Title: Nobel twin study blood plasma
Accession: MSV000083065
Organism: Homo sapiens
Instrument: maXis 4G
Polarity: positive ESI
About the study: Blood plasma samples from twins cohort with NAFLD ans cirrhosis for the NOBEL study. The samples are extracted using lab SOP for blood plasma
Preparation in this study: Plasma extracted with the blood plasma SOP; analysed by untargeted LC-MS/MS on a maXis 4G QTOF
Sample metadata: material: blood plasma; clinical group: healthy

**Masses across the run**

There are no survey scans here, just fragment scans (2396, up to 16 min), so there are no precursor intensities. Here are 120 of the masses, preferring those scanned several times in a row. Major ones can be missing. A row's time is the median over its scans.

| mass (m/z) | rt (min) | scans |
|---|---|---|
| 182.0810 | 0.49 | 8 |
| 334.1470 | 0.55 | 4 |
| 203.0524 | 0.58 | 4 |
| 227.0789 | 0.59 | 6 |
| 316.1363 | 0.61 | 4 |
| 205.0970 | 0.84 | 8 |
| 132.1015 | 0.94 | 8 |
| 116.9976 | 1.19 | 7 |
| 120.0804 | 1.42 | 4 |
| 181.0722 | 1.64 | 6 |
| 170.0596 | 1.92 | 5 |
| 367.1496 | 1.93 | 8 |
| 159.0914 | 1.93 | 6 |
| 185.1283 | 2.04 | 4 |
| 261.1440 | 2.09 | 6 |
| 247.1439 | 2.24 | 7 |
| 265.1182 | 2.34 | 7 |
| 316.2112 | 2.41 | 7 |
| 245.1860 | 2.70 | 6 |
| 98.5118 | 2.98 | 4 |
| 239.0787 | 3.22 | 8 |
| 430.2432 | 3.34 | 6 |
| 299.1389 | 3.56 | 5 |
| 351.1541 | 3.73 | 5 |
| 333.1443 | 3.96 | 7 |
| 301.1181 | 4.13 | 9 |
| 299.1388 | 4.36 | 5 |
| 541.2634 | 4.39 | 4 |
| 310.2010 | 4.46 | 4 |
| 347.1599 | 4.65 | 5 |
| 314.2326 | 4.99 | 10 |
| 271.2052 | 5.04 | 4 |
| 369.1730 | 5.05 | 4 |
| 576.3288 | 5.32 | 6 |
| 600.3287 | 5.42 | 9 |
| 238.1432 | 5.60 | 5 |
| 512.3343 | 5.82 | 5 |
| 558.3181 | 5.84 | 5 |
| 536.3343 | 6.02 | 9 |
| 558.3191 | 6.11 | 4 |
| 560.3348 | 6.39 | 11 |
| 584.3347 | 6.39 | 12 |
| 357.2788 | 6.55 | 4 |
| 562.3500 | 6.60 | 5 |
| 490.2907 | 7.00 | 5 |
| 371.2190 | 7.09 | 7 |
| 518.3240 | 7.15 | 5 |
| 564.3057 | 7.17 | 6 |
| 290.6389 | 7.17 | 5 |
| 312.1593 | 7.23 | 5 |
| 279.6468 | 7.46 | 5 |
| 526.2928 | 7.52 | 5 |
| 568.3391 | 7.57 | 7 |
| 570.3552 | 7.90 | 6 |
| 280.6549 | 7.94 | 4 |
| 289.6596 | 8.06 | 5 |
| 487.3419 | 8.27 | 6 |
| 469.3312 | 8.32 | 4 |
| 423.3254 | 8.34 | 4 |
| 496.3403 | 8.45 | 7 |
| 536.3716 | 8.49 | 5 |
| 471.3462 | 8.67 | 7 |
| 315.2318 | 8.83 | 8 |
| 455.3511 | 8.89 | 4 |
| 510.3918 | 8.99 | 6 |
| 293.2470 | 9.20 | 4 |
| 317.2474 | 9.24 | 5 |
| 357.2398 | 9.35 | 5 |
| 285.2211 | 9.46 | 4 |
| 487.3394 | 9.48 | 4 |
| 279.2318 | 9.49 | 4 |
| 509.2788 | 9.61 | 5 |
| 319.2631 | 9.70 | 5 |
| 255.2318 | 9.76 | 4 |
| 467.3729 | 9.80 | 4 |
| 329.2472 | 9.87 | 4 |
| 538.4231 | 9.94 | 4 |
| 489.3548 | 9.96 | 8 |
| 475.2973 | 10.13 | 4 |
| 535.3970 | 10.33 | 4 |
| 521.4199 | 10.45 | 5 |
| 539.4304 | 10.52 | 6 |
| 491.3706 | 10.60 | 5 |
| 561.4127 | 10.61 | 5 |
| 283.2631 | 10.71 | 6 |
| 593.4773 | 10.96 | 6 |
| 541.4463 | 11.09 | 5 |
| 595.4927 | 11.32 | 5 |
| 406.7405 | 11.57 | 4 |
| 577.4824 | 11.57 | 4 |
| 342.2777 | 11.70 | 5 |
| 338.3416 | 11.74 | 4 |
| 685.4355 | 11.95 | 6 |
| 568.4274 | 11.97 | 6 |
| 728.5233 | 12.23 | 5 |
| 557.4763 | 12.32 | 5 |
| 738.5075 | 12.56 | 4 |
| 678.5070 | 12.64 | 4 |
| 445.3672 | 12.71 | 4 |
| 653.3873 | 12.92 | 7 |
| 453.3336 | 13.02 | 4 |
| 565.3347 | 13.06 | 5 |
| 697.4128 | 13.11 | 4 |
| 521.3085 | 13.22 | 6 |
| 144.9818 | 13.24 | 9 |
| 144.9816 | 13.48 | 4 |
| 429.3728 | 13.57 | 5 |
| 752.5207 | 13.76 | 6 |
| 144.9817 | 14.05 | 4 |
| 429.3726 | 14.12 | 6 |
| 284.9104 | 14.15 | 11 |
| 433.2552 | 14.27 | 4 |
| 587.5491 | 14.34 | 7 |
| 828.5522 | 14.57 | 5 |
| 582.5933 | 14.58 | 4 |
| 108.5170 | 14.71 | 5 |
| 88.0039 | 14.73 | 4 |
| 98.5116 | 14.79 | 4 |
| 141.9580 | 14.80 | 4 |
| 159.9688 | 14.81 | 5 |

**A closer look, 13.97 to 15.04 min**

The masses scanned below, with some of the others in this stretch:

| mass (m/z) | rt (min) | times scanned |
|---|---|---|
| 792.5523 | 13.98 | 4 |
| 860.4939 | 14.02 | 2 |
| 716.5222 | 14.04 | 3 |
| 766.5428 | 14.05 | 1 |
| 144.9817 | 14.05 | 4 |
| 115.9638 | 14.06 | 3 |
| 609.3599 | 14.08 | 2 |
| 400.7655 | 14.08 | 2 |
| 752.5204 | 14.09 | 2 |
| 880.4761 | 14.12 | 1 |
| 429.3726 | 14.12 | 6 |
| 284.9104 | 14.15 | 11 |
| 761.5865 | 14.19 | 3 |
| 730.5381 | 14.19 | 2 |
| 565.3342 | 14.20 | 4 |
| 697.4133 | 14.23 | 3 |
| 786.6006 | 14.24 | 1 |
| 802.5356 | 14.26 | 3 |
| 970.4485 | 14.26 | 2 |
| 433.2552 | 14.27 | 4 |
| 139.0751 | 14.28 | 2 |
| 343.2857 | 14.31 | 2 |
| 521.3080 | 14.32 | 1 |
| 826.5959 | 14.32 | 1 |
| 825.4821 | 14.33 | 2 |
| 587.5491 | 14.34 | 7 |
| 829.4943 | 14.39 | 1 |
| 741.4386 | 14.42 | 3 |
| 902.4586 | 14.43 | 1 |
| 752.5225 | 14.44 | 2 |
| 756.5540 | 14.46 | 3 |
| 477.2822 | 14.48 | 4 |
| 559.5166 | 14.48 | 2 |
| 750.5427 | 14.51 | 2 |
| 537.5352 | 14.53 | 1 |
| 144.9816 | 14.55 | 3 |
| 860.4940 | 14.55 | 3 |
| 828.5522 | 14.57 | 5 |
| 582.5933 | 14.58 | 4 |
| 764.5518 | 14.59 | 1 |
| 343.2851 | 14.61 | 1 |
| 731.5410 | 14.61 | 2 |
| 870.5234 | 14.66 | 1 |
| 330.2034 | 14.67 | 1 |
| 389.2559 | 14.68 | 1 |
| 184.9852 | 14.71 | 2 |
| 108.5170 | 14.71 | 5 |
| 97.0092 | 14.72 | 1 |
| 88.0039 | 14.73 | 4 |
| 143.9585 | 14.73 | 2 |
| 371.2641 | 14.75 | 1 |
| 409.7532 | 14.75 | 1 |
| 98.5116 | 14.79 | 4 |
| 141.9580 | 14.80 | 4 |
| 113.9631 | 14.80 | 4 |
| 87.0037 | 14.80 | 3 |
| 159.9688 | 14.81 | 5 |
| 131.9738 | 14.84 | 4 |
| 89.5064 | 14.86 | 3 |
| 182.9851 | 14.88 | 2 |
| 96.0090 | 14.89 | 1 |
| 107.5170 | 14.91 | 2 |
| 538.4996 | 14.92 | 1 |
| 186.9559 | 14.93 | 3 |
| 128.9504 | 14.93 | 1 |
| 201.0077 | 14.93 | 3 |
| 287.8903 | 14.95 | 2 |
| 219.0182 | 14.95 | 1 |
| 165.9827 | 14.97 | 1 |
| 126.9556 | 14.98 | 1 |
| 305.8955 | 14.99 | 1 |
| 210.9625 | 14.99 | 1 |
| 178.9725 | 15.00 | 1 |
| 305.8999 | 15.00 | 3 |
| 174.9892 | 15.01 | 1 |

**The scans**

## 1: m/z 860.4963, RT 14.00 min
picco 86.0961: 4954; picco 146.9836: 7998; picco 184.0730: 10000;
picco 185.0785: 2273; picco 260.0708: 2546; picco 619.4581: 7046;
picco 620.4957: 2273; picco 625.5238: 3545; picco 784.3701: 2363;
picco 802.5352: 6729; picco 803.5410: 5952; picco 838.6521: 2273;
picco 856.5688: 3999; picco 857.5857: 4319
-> Low-mass fragments fit 86.0961 C5H12N+. No confident formula. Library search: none.

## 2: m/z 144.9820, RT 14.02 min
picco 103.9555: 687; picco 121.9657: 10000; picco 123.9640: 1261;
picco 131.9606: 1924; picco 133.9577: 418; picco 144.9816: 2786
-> Likely inorganic or metal-containing ion. Confidence 0.80.

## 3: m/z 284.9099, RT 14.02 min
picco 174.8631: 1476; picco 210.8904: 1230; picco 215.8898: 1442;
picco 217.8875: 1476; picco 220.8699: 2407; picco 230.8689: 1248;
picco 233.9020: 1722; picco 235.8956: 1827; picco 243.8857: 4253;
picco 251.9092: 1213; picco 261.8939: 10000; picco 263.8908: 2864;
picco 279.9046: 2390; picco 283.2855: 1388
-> Likely inorganic or metal-containing ion. Confidence 0.80.

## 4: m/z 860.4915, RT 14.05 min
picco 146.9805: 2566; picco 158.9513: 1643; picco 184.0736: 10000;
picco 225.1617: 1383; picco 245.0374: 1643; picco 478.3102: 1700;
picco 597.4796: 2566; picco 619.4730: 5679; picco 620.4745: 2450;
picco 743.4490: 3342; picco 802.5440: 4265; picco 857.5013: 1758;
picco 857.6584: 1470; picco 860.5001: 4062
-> No confident formula. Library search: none.

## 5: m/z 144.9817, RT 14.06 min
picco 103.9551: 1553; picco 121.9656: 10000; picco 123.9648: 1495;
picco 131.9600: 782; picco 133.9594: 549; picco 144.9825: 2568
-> Likely inorganic or metal-containing ion. Confidence 0.80.

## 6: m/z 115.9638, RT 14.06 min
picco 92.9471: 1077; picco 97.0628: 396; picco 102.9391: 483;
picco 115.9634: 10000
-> Likely inorganic or metal-containing ion. A better scan would help confirm this. Confidence 0.78.

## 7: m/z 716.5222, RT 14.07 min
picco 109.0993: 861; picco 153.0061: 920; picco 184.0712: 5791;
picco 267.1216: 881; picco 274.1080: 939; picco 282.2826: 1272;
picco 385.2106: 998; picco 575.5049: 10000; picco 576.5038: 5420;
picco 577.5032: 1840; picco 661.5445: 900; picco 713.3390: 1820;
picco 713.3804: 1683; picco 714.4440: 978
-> Composition C39H75NO8P+; not identified further.

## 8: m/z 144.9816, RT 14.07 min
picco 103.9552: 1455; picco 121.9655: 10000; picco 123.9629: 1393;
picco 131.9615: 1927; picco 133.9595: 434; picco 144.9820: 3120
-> Likely inorganic or metal-containing ion. Confidence 0.80.

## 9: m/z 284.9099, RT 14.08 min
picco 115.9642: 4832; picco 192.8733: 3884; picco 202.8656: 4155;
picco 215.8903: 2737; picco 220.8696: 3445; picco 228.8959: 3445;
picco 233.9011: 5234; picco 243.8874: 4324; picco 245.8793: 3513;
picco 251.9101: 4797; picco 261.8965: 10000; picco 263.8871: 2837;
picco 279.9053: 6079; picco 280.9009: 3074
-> Likely inorganic or metal-containing ion. Confidence 0.65.

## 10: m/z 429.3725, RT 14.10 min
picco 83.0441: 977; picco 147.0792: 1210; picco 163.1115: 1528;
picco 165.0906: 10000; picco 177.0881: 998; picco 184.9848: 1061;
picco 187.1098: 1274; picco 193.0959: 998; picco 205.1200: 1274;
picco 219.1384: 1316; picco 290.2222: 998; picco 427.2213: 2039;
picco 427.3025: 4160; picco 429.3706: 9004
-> Ion formula probably C29H49O2+. Confidence 0.80.
Peak formulas, by exact mass: 147.0792: C10H11O+; 163.1115: C11H15O+; 165.0906: C10H13O2+; 429.3706: C29H49O2+ (precursor)

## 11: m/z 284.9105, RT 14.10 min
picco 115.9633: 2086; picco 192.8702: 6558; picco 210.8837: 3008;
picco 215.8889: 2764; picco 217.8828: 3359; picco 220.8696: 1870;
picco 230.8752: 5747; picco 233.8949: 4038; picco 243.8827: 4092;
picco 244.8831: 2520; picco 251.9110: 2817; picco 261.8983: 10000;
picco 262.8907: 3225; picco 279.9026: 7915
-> Likely inorganic or metal-containing ion. Confidence 0.65.

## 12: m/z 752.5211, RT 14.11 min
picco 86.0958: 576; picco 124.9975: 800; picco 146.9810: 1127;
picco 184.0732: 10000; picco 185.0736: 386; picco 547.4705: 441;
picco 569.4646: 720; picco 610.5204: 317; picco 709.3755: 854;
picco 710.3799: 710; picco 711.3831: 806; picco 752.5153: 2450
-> Probably PC 34:5, C42H74NO8P, as [M+H]+. Confidence 0.87.
Peak formulas, by exact mass: 86.0958: C5H12N+; 184.0732: C5H15NO4P+; 547.4705: C35H63O4+; 752.5153: C42H75NO8P+ (precursor)

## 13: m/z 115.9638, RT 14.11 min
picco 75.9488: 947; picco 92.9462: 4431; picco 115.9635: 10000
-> Likely inorganic or metal-containing ion. A better scan would help confirm this. Confidence 0.78.

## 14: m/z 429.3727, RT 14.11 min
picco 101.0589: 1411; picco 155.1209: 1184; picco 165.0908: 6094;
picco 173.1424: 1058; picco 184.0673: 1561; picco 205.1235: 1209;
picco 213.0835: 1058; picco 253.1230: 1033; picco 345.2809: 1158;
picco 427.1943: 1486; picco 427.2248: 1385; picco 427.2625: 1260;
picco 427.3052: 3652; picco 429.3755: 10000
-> Low-mass fragments fit 165.0908 C10H13O2+. No confident formula. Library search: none.

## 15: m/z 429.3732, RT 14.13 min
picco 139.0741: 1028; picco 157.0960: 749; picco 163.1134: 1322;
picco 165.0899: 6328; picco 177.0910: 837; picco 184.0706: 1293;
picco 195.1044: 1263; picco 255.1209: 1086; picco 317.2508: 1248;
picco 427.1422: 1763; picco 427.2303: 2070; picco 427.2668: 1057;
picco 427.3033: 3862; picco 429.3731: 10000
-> Composition C29H49O2+; not identified further. A better scan would help confirm this.

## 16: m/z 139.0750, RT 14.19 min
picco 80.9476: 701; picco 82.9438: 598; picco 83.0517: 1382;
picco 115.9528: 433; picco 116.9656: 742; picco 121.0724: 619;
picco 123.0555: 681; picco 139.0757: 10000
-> Ion formula probably C8H11O2+. A better scan would help confirm this.

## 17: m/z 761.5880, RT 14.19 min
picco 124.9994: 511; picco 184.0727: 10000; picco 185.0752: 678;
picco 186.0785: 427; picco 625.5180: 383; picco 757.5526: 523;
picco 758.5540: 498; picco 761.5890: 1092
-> Probably PC 34:1, C42H82NO8P, as [M+H]+. What was isolated is the M+1 isotope of that ion. Confidence 0.87.

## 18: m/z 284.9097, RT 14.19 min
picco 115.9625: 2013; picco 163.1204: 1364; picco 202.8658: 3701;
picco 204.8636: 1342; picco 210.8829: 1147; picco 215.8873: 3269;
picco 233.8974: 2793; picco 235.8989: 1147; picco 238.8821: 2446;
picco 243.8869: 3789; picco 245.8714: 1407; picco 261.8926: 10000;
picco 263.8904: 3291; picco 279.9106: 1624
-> Likely inorganic or metal-containing ion. Confidence 0.65.

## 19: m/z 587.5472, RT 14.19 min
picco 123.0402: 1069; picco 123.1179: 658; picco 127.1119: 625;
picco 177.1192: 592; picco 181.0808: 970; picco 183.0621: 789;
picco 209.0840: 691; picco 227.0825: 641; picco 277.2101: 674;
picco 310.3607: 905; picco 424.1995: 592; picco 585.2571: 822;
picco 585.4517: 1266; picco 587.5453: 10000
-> Ion formula probably C36H72N2NaO2+. This ion alone may not settle the call.

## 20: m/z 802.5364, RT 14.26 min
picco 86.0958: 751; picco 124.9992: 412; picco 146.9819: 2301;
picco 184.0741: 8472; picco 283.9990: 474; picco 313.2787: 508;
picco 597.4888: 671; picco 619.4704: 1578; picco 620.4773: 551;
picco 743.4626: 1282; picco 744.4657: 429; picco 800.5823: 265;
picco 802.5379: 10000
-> Composition C44H78NNaO8P+; not identified further.

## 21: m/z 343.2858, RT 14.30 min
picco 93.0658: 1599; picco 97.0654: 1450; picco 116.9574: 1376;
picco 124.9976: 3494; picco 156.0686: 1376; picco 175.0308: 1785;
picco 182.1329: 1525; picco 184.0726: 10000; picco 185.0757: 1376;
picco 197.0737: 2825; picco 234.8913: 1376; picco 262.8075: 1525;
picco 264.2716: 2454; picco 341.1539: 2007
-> No confident formula. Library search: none.

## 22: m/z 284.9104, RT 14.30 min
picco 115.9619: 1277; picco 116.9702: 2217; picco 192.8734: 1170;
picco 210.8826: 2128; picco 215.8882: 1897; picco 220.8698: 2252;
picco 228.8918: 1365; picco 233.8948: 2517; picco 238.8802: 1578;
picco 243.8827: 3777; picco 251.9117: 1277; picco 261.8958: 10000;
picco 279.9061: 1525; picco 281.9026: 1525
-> Likely inorganic or metal-containing ion. Confidence 0.65.

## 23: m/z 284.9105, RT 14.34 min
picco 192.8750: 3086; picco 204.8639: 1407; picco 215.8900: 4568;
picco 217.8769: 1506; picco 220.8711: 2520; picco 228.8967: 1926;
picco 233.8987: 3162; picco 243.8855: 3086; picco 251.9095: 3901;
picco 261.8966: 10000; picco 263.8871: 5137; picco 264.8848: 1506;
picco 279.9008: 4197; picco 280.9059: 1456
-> Likely inorganic or metal-containing ion. Confidence 0.65.

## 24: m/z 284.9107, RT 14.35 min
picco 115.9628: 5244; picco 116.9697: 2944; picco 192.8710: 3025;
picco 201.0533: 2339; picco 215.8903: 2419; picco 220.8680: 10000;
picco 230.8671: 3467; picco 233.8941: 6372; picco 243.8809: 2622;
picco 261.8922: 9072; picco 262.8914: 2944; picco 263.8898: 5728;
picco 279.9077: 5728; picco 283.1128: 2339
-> Likely inorganic or metal-containing ion. Confidence 0.65.

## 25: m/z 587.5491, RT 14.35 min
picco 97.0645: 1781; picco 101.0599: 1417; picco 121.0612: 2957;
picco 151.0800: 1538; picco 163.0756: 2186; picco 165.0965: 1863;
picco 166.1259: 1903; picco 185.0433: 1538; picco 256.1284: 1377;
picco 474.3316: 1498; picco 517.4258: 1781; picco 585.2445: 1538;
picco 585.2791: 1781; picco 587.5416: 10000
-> Low-mass fragments fit 101.0599 C5H9O2+, 97.0645 C6H9O+. No confident formula. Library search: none.

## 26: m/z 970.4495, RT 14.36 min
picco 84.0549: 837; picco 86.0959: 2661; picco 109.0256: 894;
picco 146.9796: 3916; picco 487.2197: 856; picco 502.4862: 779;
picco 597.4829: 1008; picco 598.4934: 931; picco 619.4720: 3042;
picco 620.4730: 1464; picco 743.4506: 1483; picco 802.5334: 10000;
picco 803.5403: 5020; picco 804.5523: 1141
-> Low-mass fragments fit 86.0959 C5H12N+, 84.0549 C3H6N3+. No confident formula. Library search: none.

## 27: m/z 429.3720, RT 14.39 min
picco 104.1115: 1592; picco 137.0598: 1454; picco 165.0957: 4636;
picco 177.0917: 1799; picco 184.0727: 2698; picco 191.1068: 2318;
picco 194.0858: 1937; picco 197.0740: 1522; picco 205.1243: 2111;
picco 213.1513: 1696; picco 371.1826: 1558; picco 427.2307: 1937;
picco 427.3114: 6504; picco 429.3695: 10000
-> Low-mass fragments fit 137.0598 C8H9O2+. No confident formula. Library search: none.

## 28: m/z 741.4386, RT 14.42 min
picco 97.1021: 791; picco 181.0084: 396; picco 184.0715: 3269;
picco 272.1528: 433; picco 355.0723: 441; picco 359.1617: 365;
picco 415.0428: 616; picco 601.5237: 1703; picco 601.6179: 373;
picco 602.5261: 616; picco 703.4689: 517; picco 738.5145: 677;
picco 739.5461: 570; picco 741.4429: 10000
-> No confident formula. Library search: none.

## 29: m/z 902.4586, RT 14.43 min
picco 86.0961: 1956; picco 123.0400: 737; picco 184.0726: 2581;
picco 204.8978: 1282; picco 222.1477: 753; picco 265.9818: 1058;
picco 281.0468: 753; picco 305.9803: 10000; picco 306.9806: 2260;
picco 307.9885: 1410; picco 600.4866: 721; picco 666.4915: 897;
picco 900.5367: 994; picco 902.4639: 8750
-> Low-mass fragments fit 86.0961 C5H12N+. No confident formula. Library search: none.

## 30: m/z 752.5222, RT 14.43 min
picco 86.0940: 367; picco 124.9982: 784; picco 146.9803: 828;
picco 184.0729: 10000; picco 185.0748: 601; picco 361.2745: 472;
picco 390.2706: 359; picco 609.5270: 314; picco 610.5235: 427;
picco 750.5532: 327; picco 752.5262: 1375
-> C42H75NO8P+; most likely C42H74NO8P as [M+H]+. No structure assigned. Confidence 0.86. Likely class: Glycerophospholipids. A better scan would help confirm this.
Peak formulas, by exact mass: 184.0729: C5H15NO4P+; 752.5262: C42H75NO8P+ (precursor)

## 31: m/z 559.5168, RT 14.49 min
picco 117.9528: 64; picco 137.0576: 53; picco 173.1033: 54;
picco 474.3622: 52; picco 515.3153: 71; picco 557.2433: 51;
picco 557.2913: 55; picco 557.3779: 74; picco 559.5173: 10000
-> Ion formula probably C34H68N2NaO2+. This ion alone may not settle the call.

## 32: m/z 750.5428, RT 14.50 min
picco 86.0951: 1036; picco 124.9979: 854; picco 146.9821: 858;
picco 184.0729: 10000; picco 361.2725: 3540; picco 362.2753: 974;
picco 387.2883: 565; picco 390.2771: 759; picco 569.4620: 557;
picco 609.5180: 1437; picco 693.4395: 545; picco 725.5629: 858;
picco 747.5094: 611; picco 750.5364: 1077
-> Composition C43H77NO7P+; not identified further. A better scan would help confirm this. Confidence 0.98.
Peak formulas, by exact mass: 184.0729: C5H15NO4P+; 361.2725: C23H37O3+; 387.2883: C25H39O3+; 750.5364: C43H77NO7P+ (precursor)

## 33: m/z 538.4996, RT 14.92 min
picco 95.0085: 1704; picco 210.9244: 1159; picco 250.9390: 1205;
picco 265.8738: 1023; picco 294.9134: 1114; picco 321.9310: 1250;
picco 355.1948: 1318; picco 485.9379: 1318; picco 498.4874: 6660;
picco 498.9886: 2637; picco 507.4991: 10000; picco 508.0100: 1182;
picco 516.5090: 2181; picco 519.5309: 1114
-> Likely inorganic or metal-containing ion. Confidence 0.65.

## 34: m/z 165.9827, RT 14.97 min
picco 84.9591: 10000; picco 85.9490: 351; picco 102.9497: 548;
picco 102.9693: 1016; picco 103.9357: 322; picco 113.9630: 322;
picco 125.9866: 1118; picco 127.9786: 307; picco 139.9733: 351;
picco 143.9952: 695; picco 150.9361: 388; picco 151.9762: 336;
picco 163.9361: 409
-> Likely inorganic or metal-containing ion. Confidence 0.65.

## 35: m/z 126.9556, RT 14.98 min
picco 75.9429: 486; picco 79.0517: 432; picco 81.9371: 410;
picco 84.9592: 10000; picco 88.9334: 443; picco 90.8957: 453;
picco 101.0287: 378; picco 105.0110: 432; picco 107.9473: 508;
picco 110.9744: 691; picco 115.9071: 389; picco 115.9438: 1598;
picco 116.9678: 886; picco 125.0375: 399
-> Likely inorganic or metal-containing ion. Confidence 0.65.

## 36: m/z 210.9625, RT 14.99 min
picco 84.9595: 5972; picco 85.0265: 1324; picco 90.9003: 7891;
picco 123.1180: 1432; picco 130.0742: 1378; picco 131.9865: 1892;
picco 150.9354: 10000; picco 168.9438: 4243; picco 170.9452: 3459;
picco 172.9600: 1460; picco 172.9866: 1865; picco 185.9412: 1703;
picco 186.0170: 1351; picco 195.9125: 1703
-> Likely inorganic or metal-containing ion. Confidence 0.65.

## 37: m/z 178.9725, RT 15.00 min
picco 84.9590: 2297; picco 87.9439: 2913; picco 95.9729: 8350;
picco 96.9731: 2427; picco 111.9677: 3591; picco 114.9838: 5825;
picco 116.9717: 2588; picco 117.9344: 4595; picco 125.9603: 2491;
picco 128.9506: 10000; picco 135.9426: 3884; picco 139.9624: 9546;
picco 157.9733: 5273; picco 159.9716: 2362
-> Likely inorganic or metal-containing ion. Confidence 0.65.

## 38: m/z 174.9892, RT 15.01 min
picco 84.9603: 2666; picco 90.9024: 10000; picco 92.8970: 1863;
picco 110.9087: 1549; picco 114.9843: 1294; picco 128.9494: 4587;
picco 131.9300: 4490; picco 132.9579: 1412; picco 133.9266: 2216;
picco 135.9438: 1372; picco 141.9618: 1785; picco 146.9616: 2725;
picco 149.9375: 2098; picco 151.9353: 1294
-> Likely inorganic or metal-containing ion. Confidence 0.65.

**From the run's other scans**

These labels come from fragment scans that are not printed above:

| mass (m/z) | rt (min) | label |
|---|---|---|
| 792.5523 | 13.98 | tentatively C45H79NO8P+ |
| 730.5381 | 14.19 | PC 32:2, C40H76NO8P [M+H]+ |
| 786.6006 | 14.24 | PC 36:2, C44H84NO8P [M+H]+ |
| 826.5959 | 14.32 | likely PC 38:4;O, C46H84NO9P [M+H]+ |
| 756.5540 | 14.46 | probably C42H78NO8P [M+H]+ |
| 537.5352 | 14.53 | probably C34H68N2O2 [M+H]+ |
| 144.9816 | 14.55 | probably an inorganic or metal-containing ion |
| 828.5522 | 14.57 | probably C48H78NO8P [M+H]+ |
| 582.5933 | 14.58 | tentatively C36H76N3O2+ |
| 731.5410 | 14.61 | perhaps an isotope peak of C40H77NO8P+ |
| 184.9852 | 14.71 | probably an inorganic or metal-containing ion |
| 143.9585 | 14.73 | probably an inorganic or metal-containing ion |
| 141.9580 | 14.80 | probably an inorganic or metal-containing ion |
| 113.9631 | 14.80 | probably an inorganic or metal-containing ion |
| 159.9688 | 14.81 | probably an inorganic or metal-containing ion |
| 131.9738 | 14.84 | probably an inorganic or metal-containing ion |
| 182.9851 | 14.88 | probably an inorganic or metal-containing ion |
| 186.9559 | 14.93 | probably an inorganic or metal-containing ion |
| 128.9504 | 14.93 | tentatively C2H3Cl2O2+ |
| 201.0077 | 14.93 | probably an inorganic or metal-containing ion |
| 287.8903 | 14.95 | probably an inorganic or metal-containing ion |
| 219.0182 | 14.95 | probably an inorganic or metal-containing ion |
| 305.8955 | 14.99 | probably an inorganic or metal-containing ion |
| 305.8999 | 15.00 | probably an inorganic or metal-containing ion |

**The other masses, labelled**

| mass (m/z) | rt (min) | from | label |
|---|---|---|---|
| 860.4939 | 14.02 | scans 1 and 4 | unassigned |
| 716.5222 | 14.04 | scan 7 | probably C39H75NO8P+ |
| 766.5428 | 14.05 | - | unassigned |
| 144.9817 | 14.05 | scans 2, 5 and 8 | probably an inorganic or metal-containing ion |
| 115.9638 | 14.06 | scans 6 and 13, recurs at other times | probably an inorganic or metal-containing ion (perhaps background, or a peak's tail) |
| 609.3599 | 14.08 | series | likely a PEG-type polymer or detergent, in a series with steps of C2H4O |
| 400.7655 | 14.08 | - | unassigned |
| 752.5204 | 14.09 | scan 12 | likely PC 34:5, C42H74NO8P [M+H]+ |
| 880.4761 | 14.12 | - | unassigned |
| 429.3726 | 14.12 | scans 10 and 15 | tentatively C29H49O2+ |
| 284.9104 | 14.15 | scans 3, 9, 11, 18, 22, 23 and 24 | probably an inorganic or metal-containing ion |
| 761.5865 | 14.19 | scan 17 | perhaps an isotope peak of C42H83NO8P+ |
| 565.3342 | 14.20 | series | likely a PEG-type polymer or detergent, in a series with steps of C2H4O |
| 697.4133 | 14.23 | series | likely a PEG-type polymer or detergent, in a series with steps of C2H4O |
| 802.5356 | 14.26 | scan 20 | probably C44H78NNaO8P+ |
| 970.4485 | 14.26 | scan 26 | unassigned |
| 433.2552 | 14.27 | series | likely a PEG-type polymer or detergent, in a series with steps of C2H4O |
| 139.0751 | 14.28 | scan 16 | tentatively C8H11O2+ |
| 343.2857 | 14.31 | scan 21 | unassigned |
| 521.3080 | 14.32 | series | likely a PEG-type polymer or detergent, in a series with steps of C2H4O |
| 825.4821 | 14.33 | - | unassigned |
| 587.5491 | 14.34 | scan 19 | tentatively C36H72N2NaO2+ |
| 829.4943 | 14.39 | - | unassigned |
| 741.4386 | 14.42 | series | likely a PEG-type polymer or detergent, in a series with steps of C2H4O |
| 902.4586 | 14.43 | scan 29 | unassigned |
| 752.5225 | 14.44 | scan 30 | probably C42H74NO8P [M+H]+ |
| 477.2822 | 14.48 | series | likely a PEG-type polymer or detergent, in a series with steps of C2H4O |
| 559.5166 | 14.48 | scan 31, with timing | probably [M+Na]+ of the molecule that gives 537.5352 (C34H68N2O2) |
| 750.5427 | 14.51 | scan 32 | probably C43H77NO7P+ |
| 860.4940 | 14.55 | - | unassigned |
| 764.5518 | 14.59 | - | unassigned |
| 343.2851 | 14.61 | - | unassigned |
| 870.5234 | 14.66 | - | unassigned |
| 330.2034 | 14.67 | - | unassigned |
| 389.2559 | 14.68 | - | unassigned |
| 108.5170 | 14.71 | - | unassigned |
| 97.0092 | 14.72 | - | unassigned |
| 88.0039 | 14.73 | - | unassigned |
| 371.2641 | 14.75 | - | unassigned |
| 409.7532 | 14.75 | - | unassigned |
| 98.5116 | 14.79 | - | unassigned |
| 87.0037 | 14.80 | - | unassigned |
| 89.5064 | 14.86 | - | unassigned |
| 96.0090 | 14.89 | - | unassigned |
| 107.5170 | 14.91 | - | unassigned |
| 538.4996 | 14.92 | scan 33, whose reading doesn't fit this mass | unassigned |
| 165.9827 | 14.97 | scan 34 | probably an inorganic or metal-containing ion |
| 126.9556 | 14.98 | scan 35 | probably an inorganic or metal-containing ion |
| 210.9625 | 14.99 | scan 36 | probably an inorganic or metal-containing ion |
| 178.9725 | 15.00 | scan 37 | probably an inorganic or metal-containing ion |
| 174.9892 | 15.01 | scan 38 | probably an inorganic or metal-containing ion |

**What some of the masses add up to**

- At 14.53 min, 2 masses probably come from one molecule, C34H68N2O2: 537.5352 [M+H]+ and 559.5166 [M+Na]+.